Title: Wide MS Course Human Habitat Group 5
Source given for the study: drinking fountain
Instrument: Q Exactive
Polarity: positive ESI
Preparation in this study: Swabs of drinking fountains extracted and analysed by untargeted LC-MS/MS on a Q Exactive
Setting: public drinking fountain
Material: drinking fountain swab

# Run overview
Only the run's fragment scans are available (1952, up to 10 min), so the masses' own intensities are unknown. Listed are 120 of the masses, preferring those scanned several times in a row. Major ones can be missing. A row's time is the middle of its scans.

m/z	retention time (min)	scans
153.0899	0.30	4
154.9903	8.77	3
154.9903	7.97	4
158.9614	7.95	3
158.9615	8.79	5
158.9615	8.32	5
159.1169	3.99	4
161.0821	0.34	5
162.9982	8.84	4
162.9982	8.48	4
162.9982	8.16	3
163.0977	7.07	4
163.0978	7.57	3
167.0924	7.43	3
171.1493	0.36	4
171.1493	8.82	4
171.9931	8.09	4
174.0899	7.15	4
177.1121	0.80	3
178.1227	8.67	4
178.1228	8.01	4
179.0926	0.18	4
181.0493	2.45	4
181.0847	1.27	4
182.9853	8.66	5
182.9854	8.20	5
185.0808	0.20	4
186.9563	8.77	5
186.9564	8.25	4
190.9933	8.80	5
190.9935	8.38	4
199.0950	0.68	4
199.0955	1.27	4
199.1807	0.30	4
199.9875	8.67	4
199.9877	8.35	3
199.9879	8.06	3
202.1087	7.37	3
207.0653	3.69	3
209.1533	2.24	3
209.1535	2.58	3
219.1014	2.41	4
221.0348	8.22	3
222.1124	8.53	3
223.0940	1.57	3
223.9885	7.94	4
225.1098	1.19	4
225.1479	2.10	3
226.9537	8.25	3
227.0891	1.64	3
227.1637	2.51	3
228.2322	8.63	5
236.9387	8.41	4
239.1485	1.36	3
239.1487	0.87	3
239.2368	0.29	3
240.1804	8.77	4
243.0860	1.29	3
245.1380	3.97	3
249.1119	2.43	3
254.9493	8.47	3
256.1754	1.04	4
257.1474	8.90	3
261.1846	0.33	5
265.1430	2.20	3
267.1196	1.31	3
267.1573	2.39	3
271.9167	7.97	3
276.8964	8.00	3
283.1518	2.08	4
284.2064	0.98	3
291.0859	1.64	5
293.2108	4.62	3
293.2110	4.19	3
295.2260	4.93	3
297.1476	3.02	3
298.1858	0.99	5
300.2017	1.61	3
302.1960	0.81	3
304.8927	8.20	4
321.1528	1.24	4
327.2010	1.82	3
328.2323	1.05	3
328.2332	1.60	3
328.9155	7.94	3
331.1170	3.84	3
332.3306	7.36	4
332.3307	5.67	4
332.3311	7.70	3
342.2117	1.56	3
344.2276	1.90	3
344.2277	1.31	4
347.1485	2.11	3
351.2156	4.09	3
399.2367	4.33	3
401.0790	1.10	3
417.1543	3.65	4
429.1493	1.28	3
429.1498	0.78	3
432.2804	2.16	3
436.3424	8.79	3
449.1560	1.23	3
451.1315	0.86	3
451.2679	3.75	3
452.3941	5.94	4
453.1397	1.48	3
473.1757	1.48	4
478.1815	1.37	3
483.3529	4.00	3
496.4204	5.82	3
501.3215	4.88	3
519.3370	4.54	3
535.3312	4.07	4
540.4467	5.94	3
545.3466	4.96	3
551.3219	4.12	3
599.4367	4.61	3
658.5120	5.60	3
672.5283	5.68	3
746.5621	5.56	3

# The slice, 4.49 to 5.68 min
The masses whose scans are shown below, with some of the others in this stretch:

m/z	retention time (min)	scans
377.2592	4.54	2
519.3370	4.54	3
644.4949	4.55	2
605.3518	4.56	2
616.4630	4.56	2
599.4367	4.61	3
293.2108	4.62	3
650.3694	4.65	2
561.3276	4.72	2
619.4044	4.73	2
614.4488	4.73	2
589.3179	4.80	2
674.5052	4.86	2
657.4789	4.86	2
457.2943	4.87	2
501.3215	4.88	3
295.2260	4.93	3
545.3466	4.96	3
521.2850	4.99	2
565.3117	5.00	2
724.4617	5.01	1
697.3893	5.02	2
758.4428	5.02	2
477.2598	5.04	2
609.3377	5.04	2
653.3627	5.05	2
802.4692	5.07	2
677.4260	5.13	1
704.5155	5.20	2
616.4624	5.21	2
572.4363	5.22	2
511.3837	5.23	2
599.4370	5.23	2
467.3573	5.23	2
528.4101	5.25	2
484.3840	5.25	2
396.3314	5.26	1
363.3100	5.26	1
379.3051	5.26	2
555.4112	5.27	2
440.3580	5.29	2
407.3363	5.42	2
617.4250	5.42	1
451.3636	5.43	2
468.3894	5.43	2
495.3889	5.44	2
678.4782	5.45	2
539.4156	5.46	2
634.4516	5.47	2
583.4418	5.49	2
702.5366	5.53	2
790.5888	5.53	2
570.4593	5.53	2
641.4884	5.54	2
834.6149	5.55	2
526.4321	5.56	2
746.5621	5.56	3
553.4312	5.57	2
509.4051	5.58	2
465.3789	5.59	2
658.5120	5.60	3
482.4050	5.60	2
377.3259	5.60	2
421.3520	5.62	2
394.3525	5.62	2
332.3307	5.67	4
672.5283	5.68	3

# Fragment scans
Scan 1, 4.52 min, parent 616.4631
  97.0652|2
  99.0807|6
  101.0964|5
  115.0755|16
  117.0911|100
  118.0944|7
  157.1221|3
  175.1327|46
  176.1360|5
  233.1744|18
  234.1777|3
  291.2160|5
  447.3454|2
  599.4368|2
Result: [M+NH4]+ of C30H62O11: PPG (10), CC(O)COC(C)COC(C)COC(C)COC(C)COC(C)COC(C)COC(C)COC(C)COC(C)CO, or an isomer much like it. Likely class: Organooxygen compounds.
Candidates for C30H62O11 [M+NH4]+, with the chance of each:
PPG (10), CC(O)COC(C)COC(C)COC(C)COC(C)COC(C)COC(C)COC(C)COC(C)COC(C)CO, p=48%
CC(O)COC(C)COC(C)COC(C)COC(C)COCC(C)OCC(C)OCC(C)OCC(C)OCC(C)O, p=10%
something else, p=42%
Peak assignments:
291.2160 C15H31O5+
233.1744 C12H25O4+
175.1327 C9H19O3+
117.0911 C6H13O2+
115.0755 C6H11O2+
101.0964 C6H13O+
99.0807 C6H11O+

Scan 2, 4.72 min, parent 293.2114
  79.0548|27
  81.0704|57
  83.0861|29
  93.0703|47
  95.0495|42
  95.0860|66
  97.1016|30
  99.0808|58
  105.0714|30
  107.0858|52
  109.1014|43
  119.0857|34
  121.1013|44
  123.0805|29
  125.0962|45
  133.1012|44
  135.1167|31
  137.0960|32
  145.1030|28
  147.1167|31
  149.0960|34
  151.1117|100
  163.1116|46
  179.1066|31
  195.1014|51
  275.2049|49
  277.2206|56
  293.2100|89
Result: Ion formula C18H29O3+; adduct and structure open.
Peak assignments:
293.2100 C18H29O3+ (precursor)
195.1014 C11H15O3+ (loss of C7H14)
179.1066 C11H15O2+
163.1116 C11H15O+
151.1117 C10H15O+
149.0960 C10H13O+
147.1167 C11H15+
137.0960 C9H13O+
135.1167 C10H15+
125.0962 C8H13O+
123.0805 C8H11O+
121.1013 C9H13+
119.0857 C9H11+
109.1014 C8H13+
107.0858 C8H11+
99.0808 C6H11O+
97.1016 C7H13+
95.0860 C7H11+
95.0495 C6H7O+
93.0703 C7H9+
83.0861 C6H11+
81.0704 C6H9+
79.0548 C6H7+

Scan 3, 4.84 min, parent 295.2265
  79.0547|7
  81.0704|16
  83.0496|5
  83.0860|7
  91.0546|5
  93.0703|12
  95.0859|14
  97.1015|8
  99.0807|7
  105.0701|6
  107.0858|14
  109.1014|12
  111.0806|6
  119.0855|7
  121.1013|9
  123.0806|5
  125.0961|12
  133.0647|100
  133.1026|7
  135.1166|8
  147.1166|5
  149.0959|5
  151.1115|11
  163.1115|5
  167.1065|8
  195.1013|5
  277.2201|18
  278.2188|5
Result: Ion C18H31O3+, likely [M+H]+ of C18H30O3; structure open.
Peak assignments:
195.1013 C11H15O3+
167.1065 C10H15O2+
163.1115 C11H15O+
151.1115 C10H15O+
149.0959 C10H13O+
147.1166 C11H15+
135.1166 C10H15+
133.0647 C9H9O+
125.0961 C8H13O+
123.0806 C8H11O+
121.1013 C9H13+
119.0855 C9H11+
111.0806 C7H11O+
109.1014 C8H13+
107.0858 C8H11+
105.0701 C8H9+
99.0807 C6H11O+
97.1015 C7H13+
95.0859 C7H11+
93.0703 C7H9+
91.0546 C7H7+
83.0860 C6H11+
83.0496 C5H7O+
81.0704 C6H9+
79.0547 C6H7+

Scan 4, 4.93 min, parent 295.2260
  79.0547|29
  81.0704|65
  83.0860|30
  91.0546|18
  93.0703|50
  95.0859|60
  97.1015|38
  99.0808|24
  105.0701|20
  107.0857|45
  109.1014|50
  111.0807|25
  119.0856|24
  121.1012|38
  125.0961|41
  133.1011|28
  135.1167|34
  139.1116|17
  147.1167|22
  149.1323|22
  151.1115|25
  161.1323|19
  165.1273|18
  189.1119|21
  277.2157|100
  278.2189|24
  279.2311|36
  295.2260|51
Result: Ion formula C18H31O3+; adduct and structure open.
Peak assignments:
295.2260 C18H31O3+ (precursor)
277.2157 C18H29O2+ (loss of H2O)
165.1273 C11H17O+
161.1323 C12H17+
151.1115 C10H15O+
149.1323 C11H17+
147.1167 C11H15+
139.1116 C9H15O+
135.1167 C10H15+
125.0961 C8H13O+
121.1012 C9H13+
119.0856 C9H11+
111.0807 C7H11O+
109.1014 C8H13+
107.0857 C8H11+
105.0701 C8H9+
99.0808 C6H11O+
97.1015 C7H13+
95.0859 C7H11+
93.0703 C7H9+
91.0546 C7H7+
83.0860 C6H11+
81.0704 C6H9+
79.0547 C6H7+

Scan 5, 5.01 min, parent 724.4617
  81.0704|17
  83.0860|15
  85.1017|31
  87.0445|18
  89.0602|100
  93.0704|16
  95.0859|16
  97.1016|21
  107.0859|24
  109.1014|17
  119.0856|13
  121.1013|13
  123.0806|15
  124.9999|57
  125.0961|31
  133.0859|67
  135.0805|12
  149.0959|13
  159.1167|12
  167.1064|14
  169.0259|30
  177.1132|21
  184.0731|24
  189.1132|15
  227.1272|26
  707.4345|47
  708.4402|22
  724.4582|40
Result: Neutral losses: NH3 to 707.4345. Small ions: 159.1167 C12H15+, 149.0959 C10H13O+, 135.0805 C9H11O+, 125.0961 C8H13O+, 123.0806 C8H11O+, 121.1013 C9H13+, 119.0856 C9H11+, 109.1014 C8H13+, 107.0859 C8H11+, 97.1016 C7H13+, 95.0859 C7H11+, 93.0704 C7H9+, 89.0602 C4H9O2+, 87.0445 C4H7O2+, 85.1017 C6H13+, 83.0860 C6H11+, 81.0704 C6H9+.

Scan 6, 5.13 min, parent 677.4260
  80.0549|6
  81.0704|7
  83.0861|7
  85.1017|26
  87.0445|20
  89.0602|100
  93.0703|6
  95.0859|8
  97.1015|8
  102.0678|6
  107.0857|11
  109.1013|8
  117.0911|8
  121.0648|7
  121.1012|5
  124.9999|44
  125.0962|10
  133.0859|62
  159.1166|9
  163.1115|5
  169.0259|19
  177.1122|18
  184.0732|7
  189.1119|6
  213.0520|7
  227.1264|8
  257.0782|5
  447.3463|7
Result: Small ions: 163.1115 C11H15O+, 159.1166 C12H15+, 125.0962 C8H13O+, 121.1012 C9H13+, 121.0648 C8H9O+, 117.0911 C6H13O2+, 109.1013 C8H13+, 107.0857 C8H11+, 97.1015 C7H13+, 95.0859 C7H11+, 93.0703 C7H9+, 89.0602 C4H9O2+, 87.0445 C4H7O2+, 85.1017 C6H13+, 83.0861 C6H11+, 81.0704 C6H9+.

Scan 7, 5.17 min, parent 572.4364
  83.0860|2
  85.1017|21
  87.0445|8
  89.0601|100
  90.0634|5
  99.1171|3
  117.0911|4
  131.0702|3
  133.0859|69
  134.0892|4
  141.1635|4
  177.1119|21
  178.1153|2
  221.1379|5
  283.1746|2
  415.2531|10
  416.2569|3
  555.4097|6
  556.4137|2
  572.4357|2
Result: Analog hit: Polidocanol | CCCCCCCCCCCCOCCOCCOCCOCCOCCOCCOCCOCCOCCO | [M+NH4]+ | delta -28.0313 | -C2H4. (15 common, 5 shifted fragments) Ion C28H62NO10+, neutral C28H58O10. Probably C2H4 fewer (chain two carbons shorter); the site is not known. The formula is firmer than the structure.
Peak assignments:
572.4357 C28H62NO10+ (precursor)
555.4097 C28H59O10+ (loss of NH3)
415.2531 C18H39O10+
283.1746 C12H27O7+
221.1379 C10H21O5+
141.1635 C10H21+
131.0702 C6H11O3+
117.0911 C6H13O2+
99.1171 C7H15+
89.0601 C4H9O2+
87.0445 C4H7O2+
85.1017 C6H13+
83.0860 C6H11+

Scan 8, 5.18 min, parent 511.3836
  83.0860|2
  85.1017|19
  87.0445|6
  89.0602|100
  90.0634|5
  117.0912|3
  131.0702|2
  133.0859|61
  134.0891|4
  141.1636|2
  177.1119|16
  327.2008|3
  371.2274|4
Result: [M+H]+ of C26H54O9; a weak lead is CCCCCCCCCCOCCOCCOCCOCCOCCOCCOCCOCCO or something close to it. Likely class: Organooxygen compounds.
Peak assignments:
371.2274 C16H35O9+
89.0602 C4H9O2+
87.0445 C4H7O2+
85.1017 C6H13+

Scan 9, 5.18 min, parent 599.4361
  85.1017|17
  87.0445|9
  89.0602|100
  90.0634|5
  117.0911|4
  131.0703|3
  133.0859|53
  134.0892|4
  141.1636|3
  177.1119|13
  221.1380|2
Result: [M+H]+ of C30H62O11; a weak lead is CCCCCCCCCCOCCOCCOCCOCCOCCOCCOCCOCCOCCOCCO or something close to it. Likely class: Organooxygen compounds.
Peak assignments:
117.0911 C6H13O2+
89.0602 C4H9O2+
87.0445 C4H7O2+
85.1017 C6H13+

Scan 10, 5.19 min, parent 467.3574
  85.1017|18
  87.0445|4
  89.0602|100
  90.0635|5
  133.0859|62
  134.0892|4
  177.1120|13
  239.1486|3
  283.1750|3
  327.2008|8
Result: Ion C24H51O8+, likely [M+H]+ of C24H50O8; structure open.
Candidates for C24H50O8 [M+H]+, with the chance of each:
CCCCCCCCCCOCCOCCOCCOCCOCCOCCOCCO, p=47%
something else, p=53%
Peak assignments:
327.2008 C14H31O8+
89.0602 C4H9O2+
87.0445 C4H7O2+
85.1017 C6H13+

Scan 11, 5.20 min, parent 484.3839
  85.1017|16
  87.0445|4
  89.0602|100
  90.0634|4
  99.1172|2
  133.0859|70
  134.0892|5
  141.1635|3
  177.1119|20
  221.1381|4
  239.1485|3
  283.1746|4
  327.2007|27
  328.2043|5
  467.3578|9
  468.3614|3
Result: Appears at about the same time as scan 10, and together they fit one molecule, C24H50O8, as [M+H]+ there and [M+NH4]+ here. [M+NH4]+ of C24H50O8; a weak lead is CCCCCCCCCCOCCOCCOCCOCCOCCOCCOCCO or something close to it. Likely class: Organooxygen compounds.
Peak assignments:
467.3578 C24H51O8+ (loss of NH3)
327.2007 C14H31O8+
89.0602 C4H9O2+
87.0445 C4H7O2+
85.1017 C6H13+

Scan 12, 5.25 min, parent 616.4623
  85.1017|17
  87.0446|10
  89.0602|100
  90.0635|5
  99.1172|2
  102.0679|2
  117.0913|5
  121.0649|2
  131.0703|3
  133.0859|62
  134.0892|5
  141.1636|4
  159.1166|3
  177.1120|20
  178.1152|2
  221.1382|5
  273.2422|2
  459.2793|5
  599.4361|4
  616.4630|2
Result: Appears at about the same time as scan 9, and the two masses fit one molecule, C30H62O11, as [M+H]+ there and [M+NH4]+ here. [M+NH4]+ of C30H62O11; a weak lead is CCCCCCCCCCOCCOCCOCCOCCOCCOCCOCCOCCOCCOCCO or something close to it. Likely class: Organooxygen compounds.
Peak assignments:
616.4630 C30H66NO11+ (precursor)
459.2793 C20H43O11+
221.1382 C10H21O5+
117.0913 C6H13O2+
89.0602 C4H9O2+
87.0446 C4H7O2+
85.1017 C6H13+

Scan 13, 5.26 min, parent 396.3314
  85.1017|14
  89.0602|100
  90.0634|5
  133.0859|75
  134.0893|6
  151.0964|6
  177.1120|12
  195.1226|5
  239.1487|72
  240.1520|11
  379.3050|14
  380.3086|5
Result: [M+NH4]+ of C20H42O6; a weak lead is 2-[2-[2-[2-(2-decoxyethoxy)ethoxy]ethoxy]ethoxy]ethanol, CCCCCCCCCCOCCOCCOCCOCCOCCO or something close to it.
Peak assignments:
379.3050 C20H43O6+ (loss of NH3)
239.1487 C10H23O6+
195.1226 C8H19O5+
151.0964 C6H15O4+
89.0602 C4H9O2+
85.1017 C6H13+

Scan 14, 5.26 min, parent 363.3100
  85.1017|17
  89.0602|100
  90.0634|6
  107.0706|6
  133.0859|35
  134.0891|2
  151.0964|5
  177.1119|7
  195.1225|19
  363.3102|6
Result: Ion formula C20H43O5+; adduct and structure open. Likely class: Organooxygen compounds.
Peak assignments:
363.3102 C20H43O5+ (precursor)
195.1225 C8H19O5+
151.0964 C6H15O4+
107.0706 C4H11O3+
85.1017 C6H13+

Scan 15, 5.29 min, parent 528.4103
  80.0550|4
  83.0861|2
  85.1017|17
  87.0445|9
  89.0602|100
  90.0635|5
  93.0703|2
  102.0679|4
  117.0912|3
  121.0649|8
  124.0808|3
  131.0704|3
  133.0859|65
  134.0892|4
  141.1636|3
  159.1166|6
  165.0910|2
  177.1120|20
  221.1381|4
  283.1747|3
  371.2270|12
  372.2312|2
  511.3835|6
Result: Comes out with scan 8, and together they fit one molecule, C26H54O9, as [M+H]+ there and [M+NH4]+ here. The ion is then C26H58NO9+.
Candidates for C26H54O9 [M+NH4]+, with the chance of each:
CCCCCCCCCCOCCOCCOCCOCCOCCOCCOCCOCCO, p=47%
CC(C)CCCCCCCOCCOCCOCCOCCOCCOCCOCCOCCO, p=8%
CCCCCC(CCC)COCCOCCOCCOCCOCCOCCOCCOCCO, p=4%
something else, p=41%
Peak assignments:
511.3835 C26H55O9+ (loss of NH3)
371.2270 C16H35O9+
159.1166 C12H15+
121.0649 C8H9O+
89.0602 C4H9O2+
87.0445 C4H7O2+
85.1017 C6H13+

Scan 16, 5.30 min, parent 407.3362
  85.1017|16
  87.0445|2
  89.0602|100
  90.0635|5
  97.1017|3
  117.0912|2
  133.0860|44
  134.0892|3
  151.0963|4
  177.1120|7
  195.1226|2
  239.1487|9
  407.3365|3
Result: Tentative: Laureth-5 (C22H46O6, [M+H]+), CCCCCCCCCCCCOCCOCCOCCOCCOCCO, or a close isomer. The spectrum does not place double bonds or branches. (Organic oxygen compounds / Organooxygen compounds).
Peak assignments:
407.3365 C22H47O6+ (precursor)
239.1487 C10H23O6+
195.1226 C8H19O5+
151.0963 C6H15O4+
117.0912 C6H13O2+
97.1017 C7H13+
85.1017 C6H13+

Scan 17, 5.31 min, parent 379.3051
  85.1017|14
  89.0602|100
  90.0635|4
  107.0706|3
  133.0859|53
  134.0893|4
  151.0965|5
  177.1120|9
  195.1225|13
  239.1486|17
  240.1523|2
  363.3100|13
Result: Comes out with scan 13, and the two masses fit one molecule, C20H42O6, as [M+NH4]+ there and [M+H]+ here. So this ion is probably C20H43O6+.
Candidates for C20H42O6 [M+H]+, with the chance of each:
2-[2-[2-[2-(2-decoxyethoxy)ethoxy]ethoxy]ethoxy]ethanol, CCCCCCCCCCOCCOCCOCCOCCOCCO, p=43%
CCCCCCCCC(C)OCCOCCOCCOCCOCCO, p=17%
CCCCCCC(C)CCOCCOCCOCCOCCOCCO, p=4%
something else, p=36%
Peak assignments:
239.1486 C10H23O6+
195.1225 C8H19O5+
151.0965 C6H15O4+
89.0602 C4H9O2+
85.1017 C6H13+

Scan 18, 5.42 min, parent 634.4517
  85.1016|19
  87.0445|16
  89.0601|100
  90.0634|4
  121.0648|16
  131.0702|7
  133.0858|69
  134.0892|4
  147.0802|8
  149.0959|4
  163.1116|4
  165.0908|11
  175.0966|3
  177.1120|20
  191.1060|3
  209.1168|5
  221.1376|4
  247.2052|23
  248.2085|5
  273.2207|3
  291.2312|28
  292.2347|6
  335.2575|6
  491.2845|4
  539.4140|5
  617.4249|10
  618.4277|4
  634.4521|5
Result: Level 2: Nonoxynol-9 | C33H60O10 | [M+NH4]+ | C(COCCOCCO)OCCOCCOCCOCCOCCOCCOc1ccc(CCCCCCCCC)cc1. Compound class: Benzenoids / Phenol ethers.
Peak assignments:
634.4521 C33H64NO10+ (precursor)
617.4249 C33H61O10+ (loss of NH3)
491.2845 C24H43O10+
335.2575 C21H35O3+
291.2312 C19H31O2+
273.2207 C19H29O+
247.2052 C17H27O+
221.1376 C10H21O5+
209.1168 C12H17O3+
191.1060 C12H15O2+
175.0966 C8H15O4+
165.0908 C10H13O2+
163.1116 C11H15O+
149.0959 C10H13O+
147.0802 C10H11O+
131.0702 C6H11O3+
121.0648 C8H9O+
89.0601 C4H9O2+
87.0445 C4H7O2+
85.1016 C6H13+

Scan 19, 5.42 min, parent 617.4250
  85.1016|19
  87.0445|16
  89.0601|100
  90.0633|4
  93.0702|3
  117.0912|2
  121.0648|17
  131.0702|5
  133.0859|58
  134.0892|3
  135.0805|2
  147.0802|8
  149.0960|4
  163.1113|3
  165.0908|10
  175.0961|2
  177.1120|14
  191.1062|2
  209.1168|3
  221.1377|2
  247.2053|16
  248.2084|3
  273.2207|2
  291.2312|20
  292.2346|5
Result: Appears at about the same time as scan 18, and together they fit one molecule, C33H60O10, as [M+NH4]+ there and [M+H]+ here. [M+H]+ of C33H60O10: Nonoxynol-9, CCCCCCCCCc1ccc(OCCOCCOCCOCCOCCOCCOCCOCCOCCO)cc1, or an isomer much like it. Likely class: Phenol ethers.
Candidates for C33H60O10 [M+H]+, with the chance of each:
Nonoxynol-9, CCCCCCCCCc1ccc(OCCOCCOCCOCCOCCOCCOCCOCCOCCO)cc1, p=38%
CCC(C)CC(C)(CC)c1ccc(OCCOCCOCCOCCOCCOCCOCCOCCOCCO)cc1, p=13%
CCC(C)CCC(CC)c1ccc(OCCOCCOCCOCCOCCOCCOCCOCCOCCO)cc1, p=9%
CCCCCCC(C)(C)c1ccc(OCCOCCOCCOCCOCCOCCOCCOCCOCCO)cc1, p=6%
something else, p=34%
Peak assignments:
291.2312 C19H31O2+
247.2053 C17H27O+
165.0908 C10H13O2+
149.0960 C10H13O+
147.0802 C10H11O+
131.0702 C6H11O3+
121.0648 C8H9O+
89.0601 C4H9O2+
87.0445 C4H7O2+
85.1016 C6H13+

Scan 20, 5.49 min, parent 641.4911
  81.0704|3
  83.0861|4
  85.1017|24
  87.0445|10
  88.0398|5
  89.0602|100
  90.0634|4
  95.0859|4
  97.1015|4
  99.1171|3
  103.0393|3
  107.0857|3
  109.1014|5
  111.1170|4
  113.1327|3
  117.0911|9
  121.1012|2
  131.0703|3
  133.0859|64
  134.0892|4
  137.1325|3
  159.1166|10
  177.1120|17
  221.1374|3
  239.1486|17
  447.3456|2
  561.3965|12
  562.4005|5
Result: Ion formula C32H69N2O10+; adduct and structure open. Another ion of the same compound would help confirm this.
Peak assignments:
239.1486 C10H23O6+
159.1166 C12H15+
117.0911 C6H13O2+
109.1014 C8H13+
95.0859 C7H11+
89.0602 C4H9O2+
88.0398 C3H6NO2+
87.0445 C4H7O2+
85.1017 C6H13+

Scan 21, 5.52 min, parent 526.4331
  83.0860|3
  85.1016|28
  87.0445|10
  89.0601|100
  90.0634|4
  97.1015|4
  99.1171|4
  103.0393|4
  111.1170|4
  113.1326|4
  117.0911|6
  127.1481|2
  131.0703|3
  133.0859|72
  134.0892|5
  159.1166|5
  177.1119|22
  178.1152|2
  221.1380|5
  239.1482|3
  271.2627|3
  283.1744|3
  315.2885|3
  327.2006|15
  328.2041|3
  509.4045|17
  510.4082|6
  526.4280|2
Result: Ion C27H60NO8+, likely [M+NH4]+ of C27H56O8; structure open. Likely class: Organooxygen compounds.
Candidates for C27H56O8 [M+NH4]+, with the chance of each:
CCCCCCCCCCCCCOCCOCCOCCOCCOCCOCCOCCO, p=19%
CCCCCCCCCCCC(C)OCCOCCOCCOCCOCCOCCOCCO (in silico), p=10%
something else, p=71%
Peak assignments:
526.4280 C27H60NO8+ (precursor)
509.4045 C27H57O8+ (loss of NH3)
327.2006 C14H31O8+
159.1166 C12H15+
117.0911 C6H13O2+
111.1170 C8H15+
103.0393 C4H7O3+
87.0445 C4H7O2+
85.1016 C6H13+

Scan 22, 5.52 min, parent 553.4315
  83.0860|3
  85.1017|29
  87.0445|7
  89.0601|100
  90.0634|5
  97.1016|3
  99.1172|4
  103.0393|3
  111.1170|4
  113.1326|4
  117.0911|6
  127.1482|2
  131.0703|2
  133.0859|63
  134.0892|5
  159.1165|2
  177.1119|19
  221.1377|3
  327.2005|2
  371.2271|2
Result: Ion formula C29H61O9+; adduct and structure open.
Peak assignments:
117.0911 C6H13O2+
111.1170 C8H15+
99.1172 C7H15+
89.0601 C4H9O2+
87.0445 C4H7O2+
85.1017 C6H13+

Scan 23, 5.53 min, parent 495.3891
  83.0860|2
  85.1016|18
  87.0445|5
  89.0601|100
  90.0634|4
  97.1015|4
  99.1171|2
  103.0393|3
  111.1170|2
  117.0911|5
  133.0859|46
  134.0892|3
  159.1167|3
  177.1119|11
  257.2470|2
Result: Ion formula C26H55O8+; adduct and structure open. Likely class: Organooxygen compounds.
Peak assignments:
117.0911 C6H13O2+
97.1015 C7H13+
89.0601 C4H9O2+
87.0445 C4H7O2+
85.1016 C6H13+

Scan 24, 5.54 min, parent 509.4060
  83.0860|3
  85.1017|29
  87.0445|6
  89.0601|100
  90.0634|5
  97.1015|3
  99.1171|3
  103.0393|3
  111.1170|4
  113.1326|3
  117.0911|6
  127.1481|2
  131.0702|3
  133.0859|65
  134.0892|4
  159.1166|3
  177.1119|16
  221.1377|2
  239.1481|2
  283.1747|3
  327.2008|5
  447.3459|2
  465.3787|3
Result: Comes out with scan 21, and together they fit one molecule, C27H56O8, as [M+NH4]+ there and [M+H]+ here. So this ion is probably C27H57O8+.
Candidates for C27H56O8 [M+H]+, with the chance of each:
CCCCCCCCCCCCCOCCOCCOCCOCCOCCOCCOCCO, p=13%
CC(C)CCCCCCCCCCOCCOCCOCCOCCOCCOCCOCCO, p=9%
something else, p=78%
Peak assignments:
327.2008 C14H31O8+
117.0911 C6H13O2+
111.1170 C8H15+
87.0445 C4H7O2+
85.1017 C6H13+

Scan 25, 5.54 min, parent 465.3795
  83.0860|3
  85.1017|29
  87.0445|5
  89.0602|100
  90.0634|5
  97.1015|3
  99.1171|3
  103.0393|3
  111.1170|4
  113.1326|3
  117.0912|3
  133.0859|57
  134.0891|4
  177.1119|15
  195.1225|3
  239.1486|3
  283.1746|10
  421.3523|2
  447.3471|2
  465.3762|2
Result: Ion C25H53O7+, likely [M+H]+ of C25H52O7; structure open. Likely class: Organooxygen compounds.
Peak assignments:
465.3762 C25H53O7+ (precursor)
283.1746 C12H27O7+
87.0445 C4H7O2+
85.1017 C6H13+

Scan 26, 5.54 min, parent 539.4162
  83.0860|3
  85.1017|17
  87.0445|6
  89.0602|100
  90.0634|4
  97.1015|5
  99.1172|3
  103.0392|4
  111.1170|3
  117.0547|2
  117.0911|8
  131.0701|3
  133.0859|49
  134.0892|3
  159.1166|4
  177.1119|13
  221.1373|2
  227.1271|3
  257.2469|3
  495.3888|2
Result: Ion formula C28H59O9+; adduct and structure open. Likely class: Organooxygen compounds.
Peak assignments:
159.1166 C12H15+
117.0911 C6H13O2+
97.1015 C7H13+
89.0602 C4H9O2+
87.0445 C4H7O2+
85.1017 C6H13+

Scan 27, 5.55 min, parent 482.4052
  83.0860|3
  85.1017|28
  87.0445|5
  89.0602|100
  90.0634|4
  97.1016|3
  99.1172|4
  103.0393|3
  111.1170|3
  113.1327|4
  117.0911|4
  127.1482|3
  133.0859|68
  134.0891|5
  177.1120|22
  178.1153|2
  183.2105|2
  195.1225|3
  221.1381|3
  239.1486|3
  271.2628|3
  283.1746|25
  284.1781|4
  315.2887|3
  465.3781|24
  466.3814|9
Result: Elutes with scan 25, and the two masses fit one molecule, C25H52O7, as [M+H]+ there and [M+NH4]+ here. That would make the ion C25H56NO7+.
Peak assignments:
465.3781 C25H53O7+ (loss of NH3)
283.1746 C12H27O7+
99.1172 C7H15+
87.0445 C4H7O2+
85.1017 C6H13+

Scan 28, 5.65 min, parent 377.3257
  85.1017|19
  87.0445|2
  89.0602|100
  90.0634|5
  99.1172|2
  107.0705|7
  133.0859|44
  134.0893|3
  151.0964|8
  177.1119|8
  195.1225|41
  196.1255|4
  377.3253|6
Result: Ion formula C21H45O5+; adduct and structure open. Likely class: Organooxygen compounds.
Peak assignments:
377.3253 C21H45O5+ (precursor)
195.1225 C8H19O5+
151.0964 C6H15O4+
107.0705 C4H11O3+
85.1017 C6H13+

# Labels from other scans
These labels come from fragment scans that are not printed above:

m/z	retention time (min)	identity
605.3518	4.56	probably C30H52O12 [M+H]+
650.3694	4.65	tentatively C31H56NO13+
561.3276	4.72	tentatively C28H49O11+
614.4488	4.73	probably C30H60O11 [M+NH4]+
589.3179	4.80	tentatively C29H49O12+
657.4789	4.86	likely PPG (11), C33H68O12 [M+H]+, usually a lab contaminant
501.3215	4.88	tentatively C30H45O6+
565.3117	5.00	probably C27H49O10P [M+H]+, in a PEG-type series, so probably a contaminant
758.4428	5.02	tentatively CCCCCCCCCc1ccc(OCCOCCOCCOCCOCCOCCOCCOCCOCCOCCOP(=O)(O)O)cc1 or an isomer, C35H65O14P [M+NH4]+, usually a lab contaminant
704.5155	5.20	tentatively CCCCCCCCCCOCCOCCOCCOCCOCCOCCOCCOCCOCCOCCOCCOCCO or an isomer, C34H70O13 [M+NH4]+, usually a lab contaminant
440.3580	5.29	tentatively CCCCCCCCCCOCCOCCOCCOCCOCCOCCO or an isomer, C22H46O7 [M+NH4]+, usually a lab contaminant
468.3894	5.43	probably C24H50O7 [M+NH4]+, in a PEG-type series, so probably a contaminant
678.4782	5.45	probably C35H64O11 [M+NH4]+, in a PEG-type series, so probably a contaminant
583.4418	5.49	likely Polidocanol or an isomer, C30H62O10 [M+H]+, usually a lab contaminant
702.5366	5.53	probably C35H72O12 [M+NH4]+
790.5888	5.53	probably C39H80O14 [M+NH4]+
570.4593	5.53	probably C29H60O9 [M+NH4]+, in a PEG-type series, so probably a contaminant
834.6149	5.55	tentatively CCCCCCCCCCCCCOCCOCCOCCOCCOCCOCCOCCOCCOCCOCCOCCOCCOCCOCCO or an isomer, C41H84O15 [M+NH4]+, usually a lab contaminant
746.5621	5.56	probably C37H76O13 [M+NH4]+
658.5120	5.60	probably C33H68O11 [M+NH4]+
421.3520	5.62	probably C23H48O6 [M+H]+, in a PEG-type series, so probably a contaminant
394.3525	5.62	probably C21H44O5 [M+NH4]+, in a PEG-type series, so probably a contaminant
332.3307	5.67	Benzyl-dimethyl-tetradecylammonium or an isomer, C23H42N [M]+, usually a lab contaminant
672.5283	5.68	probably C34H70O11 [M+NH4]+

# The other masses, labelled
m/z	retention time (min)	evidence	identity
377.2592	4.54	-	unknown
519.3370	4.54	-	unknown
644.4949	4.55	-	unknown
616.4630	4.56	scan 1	PPG (10) or an isomer, C30H62O11 [M+NH4]+, usually a lab contaminant
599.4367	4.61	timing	probably [M+H]+ of the molecule that gives 616.4630 (PPG (10) or an isomer), usually a lab contaminant
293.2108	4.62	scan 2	C18H29O3+
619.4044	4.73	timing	probably [M+Na]+ of the molecule that gives 614.4488 (C30H60O11)
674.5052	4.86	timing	probably [M+NH4]+ of the molecule that gives 657.4789 (likely PPG (11)), usually a lab contaminant
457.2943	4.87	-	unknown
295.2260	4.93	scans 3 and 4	probably C18H30O3 [M+H]+
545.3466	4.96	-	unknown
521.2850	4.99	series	probably an ethoxylated polymer, in a series with steps of C2H4O
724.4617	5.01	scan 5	unknown
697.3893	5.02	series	probably an ethoxylated polymer, in a series with steps of C2H4O
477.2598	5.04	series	probably an ethoxylated polymer, in a series with steps of C2H4O
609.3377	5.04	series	probably an ethoxylated polymer, in a series with steps of C2H4O
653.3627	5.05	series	probably an ethoxylated polymer, in a series with steps of C2H4O
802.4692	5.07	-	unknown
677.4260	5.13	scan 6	unknown
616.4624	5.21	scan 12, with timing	probably [M+NH4]+ of the molecule that gives 599.4370 (tentatively CCCCCCCCCCOCCOCCOCCOCCOCCOCCOCCOCCOCCOCCO or an isomer), usually a lab contaminant
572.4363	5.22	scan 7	probably C28H58O10 [M+NH4]+, in a PEG-type series, so probably a contaminant
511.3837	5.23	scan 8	tentatively CCCCCCCCCCOCCOCCOCCOCCOCCOCCOCCOCCO or an isomer, C26H54O9 [M+H]+, usually a lab contaminant
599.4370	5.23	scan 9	tentatively CCCCCCCCCCOCCOCCOCCOCCOCCOCCOCCOCCOCCOCCO or an isomer, C30H62O11 [M+H]+, usually a lab contaminant
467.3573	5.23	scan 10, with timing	probably [M+H]+ of the molecule that gives 484.3840 (tentatively CCCCCCCCCCOCCOCCOCCOCCOCCOCCOCCO or an isomer), usually a lab contaminant
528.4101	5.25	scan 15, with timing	probably [M+NH4]+ of the molecule that gives 511.3837 (tentatively CCCCCCCCCCOCCOCCOCCOCCOCCOCCOCCOCCO or an isomer), usually a lab contaminant
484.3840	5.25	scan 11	tentatively CCCCCCCCCCOCCOCCOCCOCCOCCOCCOCCO or an isomer, C24H50O8 [M+NH4]+, usually a lab contaminant
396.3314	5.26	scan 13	tentatively 2-[2-[2-[2-(2-decoxyethoxy)ethoxy]ethoxy]ethoxy]ethanol or an isomer, C20H42O6 [M+NH4]+, usually a lab contaminant
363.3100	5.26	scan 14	C20H43O5+, in a PEG-type series, so probably a contaminant
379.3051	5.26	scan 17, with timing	probably [M+H]+ of the molecule that gives 396.3314 (C20H42O6), usually a lab contaminant
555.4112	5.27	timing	probably [M+H]+ of the molecule that gives 572.4363 (C28H58O10), in a PEG-type series, so probably a contaminant
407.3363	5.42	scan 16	tentatively Laureth-5 or an isomer, C22H46O6 [M+H]+, usually a lab contaminant
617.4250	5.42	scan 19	Nonoxynol-9 or an isomer, C33H60O10 [M+H]+, usually a lab contaminant
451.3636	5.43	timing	probably [M+H]+ of the molecule that gives 468.3894 (C24H50O7), in a PEG-type series, so probably a contaminant
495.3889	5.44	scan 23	C26H55O8+, in a PEG-type series, so probably a contaminant
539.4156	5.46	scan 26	C28H59O9+, in a PEG-type series, so probably a contaminant
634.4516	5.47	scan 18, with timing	probably [M+NH4]+ of the molecule that gives 617.4250 (Nonoxynol-9 or an isomer), usually a lab contaminant
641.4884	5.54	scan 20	probably C32H69N2O10+
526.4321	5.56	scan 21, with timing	probably [M+NH4]+ of the molecule that gives 509.4051 (C27H56O8), in a PEG-type series, so probably a contaminant
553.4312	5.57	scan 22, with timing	probably [M+H]+ of the molecule that gives 570.4593 (C29H60O9), in a PEG-type series, so probably a contaminant
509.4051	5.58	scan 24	probably C27H56O8 [M+H]+, in a PEG-type series, so probably a contaminant
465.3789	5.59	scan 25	probably C25H52O7 [M+H]+, in a PEG-type series, so probably a contaminant
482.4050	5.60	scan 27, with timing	probably [M+NH4]+ of the molecule that gives 465.3789 (C25H52O7), in a PEG-type series, so probably a contaminant
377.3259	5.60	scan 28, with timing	probably [M+H]+ of the molecule that gives 394.3525 (C21H44O5), in a PEG-type series, so probably a contaminant

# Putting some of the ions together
- At 4.56 min, 2 masses probably come from one molecule, PPG (10) or an isomer (C30H62O11), usually a lab contaminant: 616.4630 [M+NH4]+ and 599.4367 [M+H]+.
- At 4.73 min, 2 masses probably come from one molecule, C30H60O11: 614.4488 [M+NH4]+ and 619.4044 [M+Na]+.
- At 4.86 min, 2 masses probably come from one molecule, likely PPG (11) (C33H68O12), usually a lab contaminant: 657.4789 [M+H]+ and 674.5052 [M+NH4]+.
- At 5.22 min, 2 masses probably come from one molecule, C28H58O10, in a PEG-type series, so probably a contaminant: 572.4363 [M+NH4]+ and 555.4112 [M+H]+.
- At 5.23 min, 2 masses probably come from one molecule, tentatively CCCCCCCCCCOCCOCCOCCOCCOCCOCCOCCOCCO or an isomer (C26H54O9), usually a lab contaminant: 511.3837 [M+H]+ and 528.4101 [M+NH4]+.
- At 5.23 min, 2 masses probably come from one molecule, tentatively CCCCCCCCCCOCCOCCOCCOCCOCCOCCOCCOCCOCCOCCO or an isomer (C30H62O11), usually a lab contaminant: 599.4370 [M+H]+ and 616.4624 [M+NH4]+.
- At 5.25 min, 2 masses probably come from one molecule, tentatively CCCCCCCCCCOCCOCCOCCOCCOCCOCCOCCO or an isomer (C24H50O8), usually a lab contaminant: 484.3840 [M+NH4]+ and 467.3573 [M+H]+.
- At 5.26 min, 2 masses probably come from one molecule, tentatively 2-[2-[2-[2-(2-decoxyethoxy)ethoxy]ethoxy]ethoxy]ethanol or an isomer (C20H42O6), usually a lab contaminant: 396.3314 [M+NH4]+ and 379.3051 [M+H]+.
- At 5.42 min, 2 masses probably come from one molecule, Nonoxynol-9 or an isomer (C33H60O10), usually a lab contaminant: 617.4250 [M+H]+ and 634.4516 [M+NH4]+.
- At 5.43 min, 2 masses probably come from one molecule, C24H50O7, in a PEG-type series, so probably a contaminant: 468.3894 [M+NH4]+ and 451.3636 [M+H]+.
- At 5.53 min, 2 masses probably come from one molecule, C29H60O9, in a PEG-type series, so probably a contaminant: 570.4593 [M+NH4]+ and 553.4312 [M+H]+.
- At 5.58 min, 2 masses probably come from one molecule, C27H56O8, in a PEG-type series, so probably a contaminant: 509.4051 [M+H]+ and 526.4321 [M+NH4]+.
- At 5.59 min, 2 masses probably come from one molecule, C25H52O7, in a PEG-type series, so probably a contaminant: 465.3789 [M+H]+ and 482.4050 [M+NH4]+.
- At 5.62 min, 2 masses probably come from one molecule, C21H44O5, in a PEG-type series, so probably a contaminant: 394.3525 [M+NH4]+ and 377.3259 [M+H]+.